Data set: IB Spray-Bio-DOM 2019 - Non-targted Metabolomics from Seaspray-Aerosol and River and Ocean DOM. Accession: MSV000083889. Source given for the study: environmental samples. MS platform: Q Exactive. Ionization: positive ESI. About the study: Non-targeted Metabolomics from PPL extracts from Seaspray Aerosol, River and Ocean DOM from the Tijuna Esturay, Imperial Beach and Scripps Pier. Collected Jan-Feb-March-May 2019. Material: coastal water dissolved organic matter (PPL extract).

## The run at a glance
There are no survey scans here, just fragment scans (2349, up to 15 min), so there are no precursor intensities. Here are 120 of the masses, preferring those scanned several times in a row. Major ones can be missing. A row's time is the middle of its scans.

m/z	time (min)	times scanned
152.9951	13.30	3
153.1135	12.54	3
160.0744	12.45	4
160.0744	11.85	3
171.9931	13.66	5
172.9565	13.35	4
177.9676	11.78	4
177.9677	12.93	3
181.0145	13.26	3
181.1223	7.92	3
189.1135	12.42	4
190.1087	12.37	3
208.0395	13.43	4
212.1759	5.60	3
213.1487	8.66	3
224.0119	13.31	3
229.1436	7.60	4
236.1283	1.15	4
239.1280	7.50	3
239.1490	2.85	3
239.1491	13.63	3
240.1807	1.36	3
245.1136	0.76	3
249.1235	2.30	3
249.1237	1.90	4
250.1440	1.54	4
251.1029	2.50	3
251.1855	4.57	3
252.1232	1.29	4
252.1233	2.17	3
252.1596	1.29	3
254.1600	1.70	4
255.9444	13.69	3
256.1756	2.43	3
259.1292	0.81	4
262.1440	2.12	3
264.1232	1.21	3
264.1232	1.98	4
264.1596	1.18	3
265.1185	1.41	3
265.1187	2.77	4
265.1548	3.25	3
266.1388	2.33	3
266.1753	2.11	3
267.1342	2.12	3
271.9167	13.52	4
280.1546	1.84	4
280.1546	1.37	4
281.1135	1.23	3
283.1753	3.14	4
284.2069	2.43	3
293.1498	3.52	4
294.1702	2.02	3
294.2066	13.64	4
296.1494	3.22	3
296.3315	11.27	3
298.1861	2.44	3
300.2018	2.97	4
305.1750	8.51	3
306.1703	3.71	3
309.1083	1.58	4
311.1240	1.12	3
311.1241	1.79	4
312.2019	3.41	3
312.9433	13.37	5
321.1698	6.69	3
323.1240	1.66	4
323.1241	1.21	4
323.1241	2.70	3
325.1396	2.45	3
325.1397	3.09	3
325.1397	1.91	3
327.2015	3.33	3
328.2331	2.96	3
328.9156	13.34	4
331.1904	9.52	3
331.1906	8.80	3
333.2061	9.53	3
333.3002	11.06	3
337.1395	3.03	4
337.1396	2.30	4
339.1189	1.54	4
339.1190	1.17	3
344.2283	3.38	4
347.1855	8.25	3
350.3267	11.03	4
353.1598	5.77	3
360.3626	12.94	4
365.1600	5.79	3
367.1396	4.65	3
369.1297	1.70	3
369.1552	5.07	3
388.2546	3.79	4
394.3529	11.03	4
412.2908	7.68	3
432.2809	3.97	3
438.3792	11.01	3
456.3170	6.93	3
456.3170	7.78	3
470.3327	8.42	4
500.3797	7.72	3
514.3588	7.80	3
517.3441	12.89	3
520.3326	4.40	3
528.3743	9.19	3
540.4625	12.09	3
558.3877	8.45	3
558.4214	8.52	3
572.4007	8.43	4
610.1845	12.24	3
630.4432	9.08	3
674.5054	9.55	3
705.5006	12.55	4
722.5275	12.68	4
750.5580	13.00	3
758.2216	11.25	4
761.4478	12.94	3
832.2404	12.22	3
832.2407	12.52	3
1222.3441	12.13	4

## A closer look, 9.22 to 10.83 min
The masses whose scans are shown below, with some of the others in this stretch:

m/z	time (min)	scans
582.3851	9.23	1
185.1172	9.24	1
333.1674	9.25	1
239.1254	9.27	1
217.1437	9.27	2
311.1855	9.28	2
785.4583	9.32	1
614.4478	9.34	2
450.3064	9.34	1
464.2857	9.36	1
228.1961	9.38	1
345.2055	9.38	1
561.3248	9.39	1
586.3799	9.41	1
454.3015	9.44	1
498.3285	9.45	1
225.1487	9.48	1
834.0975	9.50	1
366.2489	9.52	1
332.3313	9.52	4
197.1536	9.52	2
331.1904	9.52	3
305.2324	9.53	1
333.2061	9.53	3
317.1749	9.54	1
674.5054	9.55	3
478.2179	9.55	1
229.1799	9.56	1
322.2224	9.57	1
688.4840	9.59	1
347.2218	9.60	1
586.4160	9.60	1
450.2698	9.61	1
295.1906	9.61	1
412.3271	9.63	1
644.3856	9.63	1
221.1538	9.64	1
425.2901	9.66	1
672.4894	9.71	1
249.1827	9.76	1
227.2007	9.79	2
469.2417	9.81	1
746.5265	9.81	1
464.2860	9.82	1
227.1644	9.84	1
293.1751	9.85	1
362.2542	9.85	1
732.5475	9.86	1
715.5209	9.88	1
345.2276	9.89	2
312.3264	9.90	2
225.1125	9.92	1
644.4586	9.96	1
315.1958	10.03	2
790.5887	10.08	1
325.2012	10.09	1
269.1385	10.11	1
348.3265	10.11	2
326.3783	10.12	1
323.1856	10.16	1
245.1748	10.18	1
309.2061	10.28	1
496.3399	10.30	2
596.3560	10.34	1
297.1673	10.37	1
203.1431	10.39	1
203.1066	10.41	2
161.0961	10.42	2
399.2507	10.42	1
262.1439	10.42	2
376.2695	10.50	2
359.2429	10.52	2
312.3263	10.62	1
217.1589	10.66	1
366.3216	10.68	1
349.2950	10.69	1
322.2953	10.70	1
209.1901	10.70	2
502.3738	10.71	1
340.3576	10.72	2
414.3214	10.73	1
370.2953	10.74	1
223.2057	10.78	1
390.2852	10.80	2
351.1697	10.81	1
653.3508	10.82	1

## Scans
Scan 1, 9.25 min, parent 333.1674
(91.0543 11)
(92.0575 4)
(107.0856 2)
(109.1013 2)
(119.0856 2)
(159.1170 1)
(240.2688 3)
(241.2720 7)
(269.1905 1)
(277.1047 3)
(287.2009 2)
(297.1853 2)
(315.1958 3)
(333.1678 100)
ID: Likely formula C17H26O5 ([M+Na]+, ion C17H26NaO5+). Another ion of the same compound would help confirm this. Estimated probability 0.77.
Fragment ions:
- 333.1678: precursor
- 277.1047: C13H18NaO5+
- 159.1170: C12H15+
- 119.0856: C9H11+
- 109.1013: C8H13+
- 107.0856: C8H11+
- 91.0543: C7H7+

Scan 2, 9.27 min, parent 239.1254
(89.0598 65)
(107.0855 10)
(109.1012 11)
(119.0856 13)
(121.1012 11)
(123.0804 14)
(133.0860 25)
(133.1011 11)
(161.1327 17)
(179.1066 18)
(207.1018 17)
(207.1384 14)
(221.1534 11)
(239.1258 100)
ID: Tentative composition C11H20NaO4+. A better scan would help confirm this. Estimated probability 0.86.
Fragment ions:
- 239.1258: precursor
- 179.1066: C11H15O2+
- 133.1011: C10H13+
- 133.0860: C6H13O3+
- 123.0804: C8H11O+
- 121.1012: C9H13+
- 119.0856: C9H11+
- 109.1012: C8H13+
- 107.0855: C8H11+
- 89.0598: C4H9O2+

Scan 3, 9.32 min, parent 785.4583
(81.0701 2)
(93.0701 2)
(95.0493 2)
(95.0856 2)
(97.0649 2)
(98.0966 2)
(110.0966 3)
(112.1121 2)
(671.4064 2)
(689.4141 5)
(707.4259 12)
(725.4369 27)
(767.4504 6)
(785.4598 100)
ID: Losses from the precursor: C2H4O2 to 725.4369. Low-mass fragments fit 112.1121 C7H14N+, 110.0966 C7H12N+, 98.0966 C6H12N+, 97.0649 C6H9O+, 95.0856 C7H11+, 95.0493 C6H7O+, 93.0701 C7H9+, 81.0701 C6H9+.

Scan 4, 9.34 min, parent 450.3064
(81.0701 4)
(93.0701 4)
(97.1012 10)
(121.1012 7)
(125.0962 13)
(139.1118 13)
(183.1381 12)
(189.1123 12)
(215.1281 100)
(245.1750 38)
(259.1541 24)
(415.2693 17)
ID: Likely formula C22H40O8 ([M+NH4]+, ion C22H44NO8+). Estimated probability 1.00.
Fragment ions:
- 415.2693: C22H39O7+
- 259.1541: C13H23O5+
- 245.1750: C13H25O4+
- 215.1281: C11H19O4+
- 189.1123: C9H17O4+
- 183.1381: C11H19O2+
- 139.1118: C9H15O+
- 125.0962: C8H13O+
- 121.1012: C9H13+
- 97.1012: C7H13+
- 93.0701: C7H9+
- 81.0701: C6H9+

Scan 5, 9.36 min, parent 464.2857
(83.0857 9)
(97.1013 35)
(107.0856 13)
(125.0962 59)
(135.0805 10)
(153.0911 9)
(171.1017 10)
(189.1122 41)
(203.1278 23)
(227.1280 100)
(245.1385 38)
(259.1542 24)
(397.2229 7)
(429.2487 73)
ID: Likely formula C22H38O9 ([M+NH4]+, ion C22H42NO9+). Estimated probability 1.00.
Fragment ions:
- 429.2487: C22H37O8+
- 397.2229: C21H33O7+
- 259.1542: C13H23O5+
- 245.1385: C12H21O5+
- 227.1280: C12H19O4+
- 203.1278: C10H19O4+
- 189.1122: C9H17O4+
- 171.1017: C9H15O3+
- 153.0911: C9H13O2+
- 135.0805: C9H11O+
- 125.0962: C8H13O+
- 107.0856: C8H11+
- 97.1013: C7H13+
- 83.0857: C6H11+
Chance of each structure for C22H38O9 [M+NH4]+:
- COC(=O)CCCCCCCC(=O)OCC(O)COC(=O)CCCCCCCC(=O)O (in silico) (5%)
- COC(=O)CCCCCCCC(=O)OC(CO)COC(=O)CCCCCCCC(=O)O (in silico) (4%)
- COC(=O)CCCCCCCC(=O)OCC(CO)OC(=O)CCCCCCCC(=O)O (in silico) (4%)
- not listed (87%)

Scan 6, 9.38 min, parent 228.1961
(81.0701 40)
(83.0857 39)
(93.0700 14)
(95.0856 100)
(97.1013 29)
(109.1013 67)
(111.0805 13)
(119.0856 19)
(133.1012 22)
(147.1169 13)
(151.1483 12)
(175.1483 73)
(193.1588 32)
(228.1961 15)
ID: Composition C13H26NO2+; not identified further. Estimated probability 1.00. Class: Fatty Acyls.
Fragment ions:
- 228.1961: precursor
- 193.1588: C13H21O+
- 175.1483: C13H19+
- 151.1483: C11H19+
- 147.1169: C11H15+
- 133.1012: C10H13+
- 119.0856: C9H11+
- 111.0805: C7H11O+
- 109.1013: C8H13+
- 97.1013: C7H13+
- 95.0856: C7H11+
- 93.0700: C7H9+
- 83.0857: C6H11+
- 81.0701: C6H9+

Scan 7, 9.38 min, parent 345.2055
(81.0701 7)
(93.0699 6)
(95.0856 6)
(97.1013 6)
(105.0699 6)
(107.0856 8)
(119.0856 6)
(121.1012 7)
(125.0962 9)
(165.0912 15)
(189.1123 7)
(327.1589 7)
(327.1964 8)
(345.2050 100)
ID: Composition C21H29O4+; not identified further. Estimated probability 1.00.
Fragment ions:
- 345.2050: precursor
- 327.1964: C21H27O3+
- 189.1123: C9H17O4+
- 165.0912: C10H13O2+
- 125.0962: C8H13O+
- 121.1012: C9H13+
- 119.0856: C9H11+
- 107.0856: C8H11+
- 105.0699: C8H9+
- 97.1013: C7H13+
- 95.0856: C7H11+
- 93.0699: C7H9+
- 81.0701: C6H9+

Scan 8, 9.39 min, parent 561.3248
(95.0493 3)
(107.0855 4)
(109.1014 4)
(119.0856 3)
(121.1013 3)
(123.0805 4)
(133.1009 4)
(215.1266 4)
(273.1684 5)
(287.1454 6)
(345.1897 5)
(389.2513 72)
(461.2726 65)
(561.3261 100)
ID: Low-mass fragments fit 133.1009 C10H13+, 123.0805 C8H11O+, 109.1014 C8H13+, 107.0855 C8H11+.

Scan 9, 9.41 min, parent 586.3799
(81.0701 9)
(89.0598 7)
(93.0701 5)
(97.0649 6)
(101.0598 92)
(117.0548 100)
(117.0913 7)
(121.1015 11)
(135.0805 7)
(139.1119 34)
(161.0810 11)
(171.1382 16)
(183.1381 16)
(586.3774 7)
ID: Likely formula C27H52O12 ([M+NH4]+, ion C27H56NO12+). Estimated probability 0.96.
Fragment ions:
- 586.3774: precursor
- 183.1381: C11H19O2+
- 171.1382: C10H19O2+
- 161.0810: C7H13O4+
- 139.1119: C9H15O+
- 135.0805: C9H11O+
- 121.1015: C9H13+
- 117.0913: C6H13O2+
- 117.0548: C5H9O3+
- 101.0598: C5H9O2+
- 97.0649: C6H9O+
- 93.0701: C7H9+
- 89.0598: C4H9O2+
- 81.0701: C6H9+

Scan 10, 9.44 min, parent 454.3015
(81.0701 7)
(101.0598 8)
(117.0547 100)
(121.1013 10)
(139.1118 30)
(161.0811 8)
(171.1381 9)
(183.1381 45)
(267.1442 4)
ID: Likely formula C21H40O9 ([M+NH4]+, ion C21H44NO9+). Estimated probability 0.97.
Fragment ions:
- 267.1442: C11H23O7+
- 183.1381: C11H19O2+
- 171.1381: C10H19O2+
- 161.0811: C7H13O4+
- 139.1118: C9H15O+
- 121.1013: C9H13+
- 117.0547: C5H9O3+
- 101.0598: C5H9O2+
- 81.0701: C6H9+
Chance of each structure for C21H40O9 [M+NH4]+:
- COC(=O)CCCCCCCCOCCOCCOCCOCCOCC(=O)OC (in silico) (15%)
- not listed (85%)

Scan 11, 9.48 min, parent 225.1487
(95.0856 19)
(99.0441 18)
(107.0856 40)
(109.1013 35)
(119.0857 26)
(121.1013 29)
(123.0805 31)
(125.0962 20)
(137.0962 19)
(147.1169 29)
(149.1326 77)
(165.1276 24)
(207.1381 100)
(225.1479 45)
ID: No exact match. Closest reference: 5-(6-Methyl-6-hydroxyheptyl)furan-2(5H)-one, CC(C)(O)CCCCCC1C=CC(=O)O1 ([M+H-H2O]+ 195.1380), shifted by +30.0106 (+CH2O). 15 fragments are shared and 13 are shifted. Ion formula C13H21O3+. The formula is firmer than the structure.
Fragment ions:
- 225.1479: precursor
- 207.1381: C13H19O2+
- 165.1276: C11H17O+
- 149.1326: C11H17+
- 147.1169: C11H15+
- 137.0962: C9H13O+
- 125.0962: C8H13O+
- 123.0805: C8H11O+
- 121.1013: C9H13+
- 119.0857: C9H11+
- 109.1013: C8H13+
- 107.0856: C8H11+
- 99.0441: C5H7O2+
- 95.0856: C7H11+

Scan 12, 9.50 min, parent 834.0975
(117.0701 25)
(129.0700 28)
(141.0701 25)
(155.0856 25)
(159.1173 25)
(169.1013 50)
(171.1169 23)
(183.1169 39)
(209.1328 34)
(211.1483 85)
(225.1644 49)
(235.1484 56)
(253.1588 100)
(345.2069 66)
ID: Low-mass fragments fit 171.1169 C13H15+, 169.1013 C13H13+, 159.1173 C12H15+, 155.0856 C12H11+, 141.0701 C11H9+, 129.0700 C10H9+, 117.0701 C9H9+.

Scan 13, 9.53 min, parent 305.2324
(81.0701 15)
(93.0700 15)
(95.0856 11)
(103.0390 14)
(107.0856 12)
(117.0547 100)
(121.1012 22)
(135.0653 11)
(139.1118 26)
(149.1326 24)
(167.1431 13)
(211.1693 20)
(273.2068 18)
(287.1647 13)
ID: Likely formula C16H32O5 ([M+H]+, ion C16H33O5+). Estimated probability 0.89.
Fragment ions:
- 273.2068: C15H29O4+
- 211.1693: C13H23O2+
- 167.1431: C11H19O+
- 149.1326: C11H17+
- 139.1118: C9H15O+
- 135.0653: C5H11O4+
- 121.1012: C9H13+
- 117.0547: C5H9O3+
- 107.0856: C8H11+
- 103.0390: C4H7O3+
- 95.0856: C7H11+
- 93.0700: C7H9+
- 81.0701: C6H9+

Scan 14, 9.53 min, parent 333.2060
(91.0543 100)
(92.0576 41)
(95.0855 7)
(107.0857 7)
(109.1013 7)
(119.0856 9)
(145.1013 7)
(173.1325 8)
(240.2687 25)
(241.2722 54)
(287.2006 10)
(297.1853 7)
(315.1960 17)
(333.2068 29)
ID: Likely formula C20H28O4 ([M+H]+, ion C20H29O4+). Estimated probability 0.85.
Fragment ions:
- 333.2068: precursor
- 315.1960: C20H27O3+
- 297.1853: C20H25O2+
- 287.2006: C19H27O2+
- 173.1325: C13H17+
- 145.1013: C11H13+
- 119.0856: C9H11+
- 109.1013: C8H13+
- 107.0857: C8H11+
- 95.0855: C7H11+
- 91.0543: C7H7+

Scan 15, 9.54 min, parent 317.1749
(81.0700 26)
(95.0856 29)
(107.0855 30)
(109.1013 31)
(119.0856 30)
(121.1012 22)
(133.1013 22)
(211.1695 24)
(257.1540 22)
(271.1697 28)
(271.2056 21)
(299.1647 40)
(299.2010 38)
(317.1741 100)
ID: Composition C19H25O4+; not identified further. Estimated probability 1.00.
Fragment ions:
- 317.1741: precursor
- 299.1647: C19H23O3+
- 271.1697: C18H23O2+
- 257.1540: C17H21O2+
- 133.1013: C10H13+
- 121.1012: C9H13+
- 119.0856: C9H11+
- 109.1013: C8H13+
- 107.0855: C8H11+
- 95.0856: C7H11+
- 81.0700: C6H9+

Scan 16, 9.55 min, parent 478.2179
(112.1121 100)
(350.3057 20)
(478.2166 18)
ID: Candidate ion formulas, none certain: C19H38NNaO9P+ 0.24. Low-mass fragments fit 112.1121 C7H14N+.

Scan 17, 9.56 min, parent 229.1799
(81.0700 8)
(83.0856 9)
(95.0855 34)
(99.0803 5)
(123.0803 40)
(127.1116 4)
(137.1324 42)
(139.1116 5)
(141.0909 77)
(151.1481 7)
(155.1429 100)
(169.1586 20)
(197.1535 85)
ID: Likely formula C13H24O3 ([M+H]+, ion C13H25O3+). Estimated probability 0.99.
Fragment ions:
- 197.1535: C12H21O2+
- 169.1586: C11H21O+
- 155.1429: C10H19O+
- 151.1481: C11H19+
- 141.0909: C8H13O2+
- 139.1116: C9H15O+
- 137.1324: C10H17+
- 127.1116: C8H15O+
- 123.0803: C8H11O+
- 99.0803: C6H11O+
- 95.0855: C7H11+
- 83.0856: C6H11+
- 81.0700: C6H9+

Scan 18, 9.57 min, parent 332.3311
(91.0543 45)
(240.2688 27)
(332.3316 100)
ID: Benzyl-dimethyl-tetradecylammonium, CCCCCCCCCCCCCC[N+](C)(C)Cc1ccccc1 or a close isomer (C23H42N, [M]+). Estimated probability 0.99. Class: Benzene and substituted derivatives.
Fragment ions:
- 332.3316: precursor
- 240.2688: C16H34N+
- 91.0543: C7H7+

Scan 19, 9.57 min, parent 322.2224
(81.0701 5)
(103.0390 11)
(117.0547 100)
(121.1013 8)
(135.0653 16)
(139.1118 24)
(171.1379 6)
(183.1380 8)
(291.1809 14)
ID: Likely formula C15H28O6 ([M+NH4]+, ion C15H32NO6+). Estimated probability 0.98.
Fragment ions:
- 291.1809: C14H27O6+
- 171.1379: C10H19O2+
- 139.1118: C9H15O+
- 135.0653: C5H11O4+
- 121.1013: C9H13+
- 117.0547: C5H9O3+
- 103.0390: C4H7O3+
- 81.0701: C6H9+

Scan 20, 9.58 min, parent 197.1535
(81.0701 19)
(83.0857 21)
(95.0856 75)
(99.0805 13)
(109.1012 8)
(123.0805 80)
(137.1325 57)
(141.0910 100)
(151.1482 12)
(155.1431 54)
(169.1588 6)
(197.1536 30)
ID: Composition C12H21O2+; not identified further. Estimated probability 1.00.
Fragment ions:
- 197.1536: precursor
- 169.1588: C11H21O+
- 155.1431: C10H19O+
- 151.1482: C11H19+
- 141.0910: C8H13O2+
- 137.1325: C10H17+
- 123.0805: C8H11O+
- 109.1012: C8H13+
- 99.0805: C6H11O+
- 95.0856: C7H11+
- 83.0857: C6H11+
- 81.0701: C6H9+

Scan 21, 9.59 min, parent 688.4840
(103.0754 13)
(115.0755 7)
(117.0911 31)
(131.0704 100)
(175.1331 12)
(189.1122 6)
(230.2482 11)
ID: Likely formula C33H66O13 ([M+NH4]+, ion C33H70NO13+). Estimated probability 0.97.
Fragment ions:
- 230.2482: C14H32NO+
- 189.1122: C9H17O4+
- 175.1331: C9H19O3+
- 131.0704: C6H11O3+
- 117.0911: C6H13O2+
- 115.0755: C6H11O2+
- 103.0754: C5H11O2+
Chance of each structure for C33H66O13 [M+NH4]+:
- CC(O)COC(C)COC(C)COC(C)COC(C)COC(C)COC(C)COC(C)COC(C)COC(C)COC(C)C(=O)O (in silico) (12%)
- CC(O)COC(C)COC(C)COC(C)COC(C)COC(C)COC(C)COC(C)COC(C)COC(C)COCCC(=O)O (6%)
- not listed (82%)

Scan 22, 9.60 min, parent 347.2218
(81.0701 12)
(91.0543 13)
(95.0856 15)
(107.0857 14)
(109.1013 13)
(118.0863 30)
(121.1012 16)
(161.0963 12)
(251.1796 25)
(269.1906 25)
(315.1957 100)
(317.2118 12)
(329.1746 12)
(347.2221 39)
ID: Likely formula C21H30O4 ([M+H]+, ion C21H31O4+). Estimated probability 0.87.
Fragment ions:
- 347.2221: precursor
- 317.2118: C20H29O3+
- 315.1957: C20H27O3+
- 269.1906: C19H25O+
- 251.1796: C19H23+
- 161.0963: C11H13O+
- 121.1012: C9H13+
- 109.1013: C8H13+
- 107.0857: C8H11+
- 95.0856: C7H11+
- 91.0543: C7H7+
- 81.0701: C6H9+

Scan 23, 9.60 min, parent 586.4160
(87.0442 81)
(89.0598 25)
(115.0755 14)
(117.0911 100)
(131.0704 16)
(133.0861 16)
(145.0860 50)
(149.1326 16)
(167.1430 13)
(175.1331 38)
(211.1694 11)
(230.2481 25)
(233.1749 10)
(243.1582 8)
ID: Composition C28H60NO11+; not identified further. Estimated probability 0.95.
Fragment ions:
- 233.1749: C12H25O4+
- 230.2481: C14H32NO+
- 211.1694: C13H23O2+
- 175.1331: C9H19O3+
- 167.1430: C11H19O+
- 149.1326: C11H17+
- 145.0860: C7H13O3+
- 133.0861: C6H13O3+
- 131.0704: C6H11O3+
- 117.0911: C6H13O2+
- 115.0755: C6H11O2+
- 89.0598: C4H9O2+
- 87.0442: C4H7O2+

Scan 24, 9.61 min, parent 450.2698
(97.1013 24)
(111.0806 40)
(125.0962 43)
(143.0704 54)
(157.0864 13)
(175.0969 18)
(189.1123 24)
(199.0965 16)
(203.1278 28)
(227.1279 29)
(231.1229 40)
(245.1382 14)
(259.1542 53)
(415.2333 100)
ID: Tentative composition C21H40NO9+.
Fragment ions:
- 415.2333: C21H35O8+
- 259.1542: C13H23O5+
- 245.1382: C12H21O5+
- 231.1229: C11H19O5+
- 227.1279: C12H19O4+
- 203.1278: C10H19O4+
- 199.0965: C10H15O4+
- 189.1123: C9H17O4+
- 175.0969: C8H15O4+
- 157.0864: C8H13O3+
- 143.0704: C7H11O3+
- 125.0962: C8H13O+
- 111.0806: C7H11O+
- 97.1013: C7H13+

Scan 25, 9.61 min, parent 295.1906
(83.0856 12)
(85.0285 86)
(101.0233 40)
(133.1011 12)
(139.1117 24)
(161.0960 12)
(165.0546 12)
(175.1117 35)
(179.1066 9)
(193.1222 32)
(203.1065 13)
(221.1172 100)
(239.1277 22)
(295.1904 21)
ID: Likely formula C17H26O4 ([M+H]+, ion C17H27O4+). Estimated probability 0.87.
Fragment ions:
- 295.1904: precursor
- 239.1277: C13H19O4+
- 221.1172: C13H17O3+
- 193.1222: C12H17O2+
- 179.1066: C11H15O2+
- 175.1117: C12H15O+
- 165.0546: C9H9O3+
- 161.0960: C11H13O+
- 139.1117: C9H15O+
- 133.1011: C10H13+
- 101.0233: C4H5O3+
- 85.0285: C4H5O2+
- 83.0856: C6H11+

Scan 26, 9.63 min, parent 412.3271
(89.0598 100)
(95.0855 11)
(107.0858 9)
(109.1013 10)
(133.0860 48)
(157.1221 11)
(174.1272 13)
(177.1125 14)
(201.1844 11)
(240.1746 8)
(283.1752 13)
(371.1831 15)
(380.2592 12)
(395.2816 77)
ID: Likely formula C20H42O7 ([M+NH4]+, ion C20H46NO7+). Estimated probability 0.92. Class: Organooxygen compounds. A better scan would help confirm this.
Fragment ions:
- 283.1752: C12H27O7+
- 201.1844: C12H25O2+
- 177.1125: C8H17O4+
- 174.1272: C12H16N+
- 157.1221: C9H17O2+
- 133.0860: C6H13O3+
- 109.1013: C8H13+
- 107.0858: C8H11+
- 95.0855: C7H11+
- 89.0598: C4H9O2+
Chance of each structure for C20H42O7 [M+NH4]+:
- CCCCCCCCOCCOCCOCCOCCOCCOCCO (39%)
- CCCCC(CC)COCCOCCOCCOCCOCCOCCO (3%)
- not listed (58%)

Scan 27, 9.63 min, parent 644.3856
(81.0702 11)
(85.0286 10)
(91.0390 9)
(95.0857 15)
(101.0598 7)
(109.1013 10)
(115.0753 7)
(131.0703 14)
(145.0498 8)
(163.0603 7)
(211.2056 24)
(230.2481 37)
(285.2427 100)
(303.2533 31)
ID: Composition C29H58NO14+; not identified further. Estimated probability 0.99. Class: Glycerolipids.
Fragment ions:
- 303.2533: C17H35O4+
- 285.2427: C17H33O3+
- 230.2481: C14H32NO+
- 211.2056: C14H27O+
- 163.0603: C6H11O5+
- 145.0498: C6H9O4+
- 131.0703: C6H11O3+
- 115.0753: C6H11O2+
- 109.1013: C8H13+
- 101.0598: C5H9O2+
- 95.0857: C7H11+
- 91.0390: C3H7O3+
- 85.0286: C4H5O2+
- 81.0702: C6H9+

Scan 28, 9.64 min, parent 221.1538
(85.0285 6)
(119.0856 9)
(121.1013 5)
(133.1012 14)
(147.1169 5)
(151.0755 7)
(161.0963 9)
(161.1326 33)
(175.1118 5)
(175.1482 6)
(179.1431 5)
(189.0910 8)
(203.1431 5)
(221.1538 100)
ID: Composition C14H21O2+; not identified further. Estimated probability 1.00.
Fragment ions:
- 221.1538: precursor
- 203.1431: C14H19O+
- 179.1431: C12H19O+
- 175.1482: C13H19+
- 175.1118: C12H15O+
- 161.1326: C12H17+
- 161.0963: C11H13O+
- 151.0755: C9H11O2+
- 147.1169: C11H15+
- 133.1012: C10H13+
- 121.1013: C9H13+
- 119.0856: C9H11+
- 85.0285: C4H5O2+

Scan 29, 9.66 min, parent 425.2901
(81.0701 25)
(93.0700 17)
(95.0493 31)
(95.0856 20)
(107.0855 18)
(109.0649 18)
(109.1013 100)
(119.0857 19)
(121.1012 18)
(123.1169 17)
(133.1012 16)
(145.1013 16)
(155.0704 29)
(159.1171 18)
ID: Likely formula C24H40O6 ([M+H]+, ion C24H41O6+). Estimated probability 0.92.
Fragment ions:
- 159.1171: C12H15+
- 155.0704: C8H11O3+
- 145.1013: C11H13+
- 133.1012: C10H13+
- 123.1169: C9H15+
- 121.1012: C9H13+
- 119.0857: C9H11+
- 109.1013: C8H13+
- 109.0649: C7H9O+
- 107.0855: C8H11+
- 95.0856: C7H11+
- 95.0493: C6H7O+
- 93.0700: C7H9+
- 81.0701: C6H9+

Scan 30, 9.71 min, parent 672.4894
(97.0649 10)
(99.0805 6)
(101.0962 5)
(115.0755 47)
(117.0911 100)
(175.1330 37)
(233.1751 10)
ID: Likely formula C33H66O12 ([M+NH4]+, ion C33H70NO12+). Estimated probability 0.85.
Fragment ions:
- 233.1751: C12H25O4+
- 175.1330: C9H19O3+
- 117.0911: C6H13O2+
- 115.0755: C6H11O2+
- 101.0962: C6H13O+
- 99.0805: C6H11O+
- 97.0649: C6H9O+
Chance of each structure for C33H66O12 [M+NH4]+:
- CC(O)COC(C)COC(C)COC(C)COC(C)COC(C)COC(C)COC(C)COC(C)COC(C)COCC1CO1 (in silico) (13%)
- not listed (87%)

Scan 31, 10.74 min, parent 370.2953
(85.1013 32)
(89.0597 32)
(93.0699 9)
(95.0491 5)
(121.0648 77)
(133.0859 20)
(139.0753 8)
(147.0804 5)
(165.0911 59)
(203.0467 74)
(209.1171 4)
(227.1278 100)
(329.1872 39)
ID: Likely formula C21H36O4 ([M+NH4]+, ion C21H40NO4+). Estimated probability 0.95.
Fragment ions:
- 227.1278: C12H19O4+
- 165.0911: C10H13O2+
- 147.0804: C10H11O+
- 139.0753: C8H11O2+
- 121.0648: C8H9O+
- 95.0491: C6H7O+
- 93.0699: C7H9+
- 85.1013: C6H13+
Chance of each structure for C21H36O4 [M+NH4]+:
- CCCCCCC(C)(C)c1ccc(OCCOCCOCCO)cc1 (19%)
- 2-[2-[2-(4-nonylphenoxy)ethoxy]ethoxy]ethanol, CCCCCCCCCc1ccc(OCCOCCOCCO)cc1 (4%)
- not listed (77%)

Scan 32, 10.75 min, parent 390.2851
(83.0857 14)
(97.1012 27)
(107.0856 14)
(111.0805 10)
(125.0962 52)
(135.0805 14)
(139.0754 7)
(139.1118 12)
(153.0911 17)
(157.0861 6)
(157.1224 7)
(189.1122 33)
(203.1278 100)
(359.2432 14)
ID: Composition C20H40NO6+; not identified further. Estimated probability 0.99.
Fragment ions:
- 359.2432: C19H35O6+
- 203.1278: C10H19O4+
- 189.1122: C9H17O4+
- 157.1224: C9H17O2+
- 157.0861: C8H13O3+
- 153.0911: C9H13O2+
- 139.1118: C9H15O+
- 139.0754: C8H11O2+
- 135.0805: C9H11O+
- 125.0962: C8H13O+
- 111.0805: C7H11O+
- 107.0856: C8H11+
- 97.1012: C7H13+
- 83.0857: C6H11+

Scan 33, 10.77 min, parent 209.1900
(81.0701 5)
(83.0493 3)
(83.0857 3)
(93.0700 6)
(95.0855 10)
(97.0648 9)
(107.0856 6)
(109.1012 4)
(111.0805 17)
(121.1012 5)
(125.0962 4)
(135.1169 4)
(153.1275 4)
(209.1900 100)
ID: Composition C14H25O+; not identified further. Estimated probability 1.00.
Fragment ions:
- 209.1900: precursor
- 153.1275: C10H17O+
- 135.1169: C10H15+
- 125.0962: C8H13O+
- 121.1012: C9H13+
- 111.0805: C7H11O+
- 109.1012: C8H13+
- 107.0856: C8H11+
- 97.0648: C6H9O+
- 95.0855: C7H11+
- 93.0700: C7H9+
- 83.0857: C6H11+
- 83.0493: C5H7O+
- 81.0701: C6H9+

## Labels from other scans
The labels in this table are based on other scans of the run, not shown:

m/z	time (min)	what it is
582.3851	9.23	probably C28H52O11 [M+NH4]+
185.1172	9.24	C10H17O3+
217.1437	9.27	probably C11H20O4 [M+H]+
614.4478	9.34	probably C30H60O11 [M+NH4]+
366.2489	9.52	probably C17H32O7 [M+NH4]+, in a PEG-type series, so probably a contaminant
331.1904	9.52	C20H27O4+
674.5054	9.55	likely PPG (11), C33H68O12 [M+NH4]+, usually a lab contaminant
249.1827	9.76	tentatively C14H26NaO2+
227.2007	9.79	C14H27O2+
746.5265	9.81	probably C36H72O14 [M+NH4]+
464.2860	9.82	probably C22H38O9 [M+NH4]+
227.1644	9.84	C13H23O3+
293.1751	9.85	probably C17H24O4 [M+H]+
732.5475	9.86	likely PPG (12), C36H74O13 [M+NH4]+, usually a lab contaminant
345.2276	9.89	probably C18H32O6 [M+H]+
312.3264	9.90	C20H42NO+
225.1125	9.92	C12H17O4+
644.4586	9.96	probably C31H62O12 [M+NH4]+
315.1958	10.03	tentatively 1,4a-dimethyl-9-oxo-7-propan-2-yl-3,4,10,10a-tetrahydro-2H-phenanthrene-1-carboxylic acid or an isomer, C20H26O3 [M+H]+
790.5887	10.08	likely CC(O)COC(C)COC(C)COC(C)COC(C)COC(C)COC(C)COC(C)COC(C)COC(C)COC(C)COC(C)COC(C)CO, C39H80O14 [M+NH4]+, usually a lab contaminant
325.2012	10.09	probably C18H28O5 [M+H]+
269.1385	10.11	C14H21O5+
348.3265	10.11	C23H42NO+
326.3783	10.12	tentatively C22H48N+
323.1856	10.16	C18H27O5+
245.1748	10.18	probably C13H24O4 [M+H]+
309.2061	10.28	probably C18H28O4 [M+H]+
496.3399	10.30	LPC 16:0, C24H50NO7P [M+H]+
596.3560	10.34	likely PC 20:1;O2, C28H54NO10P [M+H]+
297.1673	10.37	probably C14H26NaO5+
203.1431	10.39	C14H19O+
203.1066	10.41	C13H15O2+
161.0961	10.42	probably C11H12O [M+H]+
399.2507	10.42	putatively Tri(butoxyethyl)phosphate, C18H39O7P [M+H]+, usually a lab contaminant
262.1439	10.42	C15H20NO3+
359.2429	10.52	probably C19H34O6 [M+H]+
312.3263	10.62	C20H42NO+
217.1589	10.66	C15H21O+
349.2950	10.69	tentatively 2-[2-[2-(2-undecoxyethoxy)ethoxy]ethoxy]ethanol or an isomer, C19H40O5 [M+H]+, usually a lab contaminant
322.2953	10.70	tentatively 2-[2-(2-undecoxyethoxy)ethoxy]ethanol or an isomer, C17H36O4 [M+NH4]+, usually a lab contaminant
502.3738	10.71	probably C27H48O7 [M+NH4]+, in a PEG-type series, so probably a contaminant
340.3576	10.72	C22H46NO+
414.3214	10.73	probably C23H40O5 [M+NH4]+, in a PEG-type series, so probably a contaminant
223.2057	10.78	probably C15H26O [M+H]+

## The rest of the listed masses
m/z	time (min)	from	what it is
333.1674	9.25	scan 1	probably C17H26O5 [M+Na]+
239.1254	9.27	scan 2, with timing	probably [M+Na]+ of the molecule that gives 217.1437 (C11H20O4)
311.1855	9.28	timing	probably [M+H]+ of the molecule that gives 333.1674 (C17H26O5)
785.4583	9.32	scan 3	not assigned
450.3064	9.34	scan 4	probably C22H40O8 [M+NH4]+
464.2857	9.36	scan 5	probably C22H38O9 [M+NH4]+
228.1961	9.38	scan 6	C13H26NO2+
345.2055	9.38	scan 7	C21H29O4+
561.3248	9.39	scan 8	not assigned
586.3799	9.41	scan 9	probably C27H52O12 [M+NH4]+
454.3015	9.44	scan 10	probably C21H40O9 [M+NH4]+, in a PEG-type series, so probably a contaminant
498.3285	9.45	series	likely an ethoxylated polymer, one of a series with steps of C2H4O
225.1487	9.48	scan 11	C13H21O3+
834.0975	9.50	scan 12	not assigned
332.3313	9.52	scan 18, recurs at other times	Benzyl-dimethyl-tetradecylammonium or an isomer, C23H42N [M]+, usually a lab contaminant (perhaps background, or a peak's tail)
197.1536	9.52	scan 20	C12H21O2+
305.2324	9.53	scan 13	probably C16H32O5 [M+H]+
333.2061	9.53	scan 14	probably C20H28O4 [M+H]+
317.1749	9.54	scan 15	C19H25O4+
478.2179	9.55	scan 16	not assigned
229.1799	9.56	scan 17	probably C13H24O3 [M+H]+
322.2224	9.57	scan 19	probably C15H28O6 [M+NH4]+, in a PEG-type series, so probably a contaminant
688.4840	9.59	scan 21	probably C33H66O13 [M+NH4]+
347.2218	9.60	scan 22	probably C21H30O4 [M+H]+
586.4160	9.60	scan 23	C28H60NO11+
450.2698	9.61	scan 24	tentatively C21H40NO9+
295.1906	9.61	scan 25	probably C17H26O4 [M+H]+
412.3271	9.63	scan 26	probably C20H42O7 [M+NH4]+
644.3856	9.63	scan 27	C29H58NO14+
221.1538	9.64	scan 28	C14H21O2+
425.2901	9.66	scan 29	probably C24H40O6 [M+H]+
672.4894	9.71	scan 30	probably C33H66O12 [M+NH4]+
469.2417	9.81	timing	probably [M+Na]+ of the molecule that gives 464.2860 (C22H38O9)
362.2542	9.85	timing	probably [M+NH4]+ of the molecule that gives 345.2276 (C18H32O6)
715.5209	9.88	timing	probably [M+H]+ of the molecule that gives 732.5475 (likely PPG (12)), usually a lab contaminant
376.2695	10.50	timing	probably [M+NH4]+ of the molecule that gives 359.2429 (C19H34O6)
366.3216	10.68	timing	probably [M+NH4]+ of the molecule that gives 349.2950 (C19H40O5), usually a lab contaminant
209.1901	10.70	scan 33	C14H25O+
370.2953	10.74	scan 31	probably C21H36O4 [M+NH4]+, in a PEG-type series, so probably a contaminant
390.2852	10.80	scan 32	C20H40NO6+
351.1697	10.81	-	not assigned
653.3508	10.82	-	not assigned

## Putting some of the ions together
- At 9.25 min, 2 masses probably come from one molecule, C17H26O5: 333.1674 [M+Na]+ and 311.1855 [M+H]+.
- At 9.27 min, 2 masses probably come from one molecule, C11H20O4: 217.1437 [M+H]+ and 239.1254 [M+Na]+.
- At 9.82 min, 2 masses probably come from one molecule, C22H38O9: 464.2860 [M+NH4]+ and 469.2417 [M+Na]+.
- At 9.86 min, 2 masses probably come from one molecule, likely PPG (12) (C36H74O13), usually a lab contaminant: 732.5475 [M+NH4]+ and 715.5209 [M+H]+.
- At 9.89 min, 2 masses probably come from one molecule, C18H32O6: 345.2276 [M+H]+ and 362.2542 [M+NH4]+.
- At 10.52 min, 2 masses probably come from one molecule, C19H34O6: 359.2429 [M+H]+ and 376.2695 [M+NH4]+.
- At 10.69 min, 2 masses probably come from one molecule, tentatively 2-[2-[2-(2-undecoxyethoxy)ethoxy]ethoxy]ethanol or an isomer (C19H40O5), usually a lab contaminant: 349.2950 [M+H]+ and 366.3216 [M+NH4]+.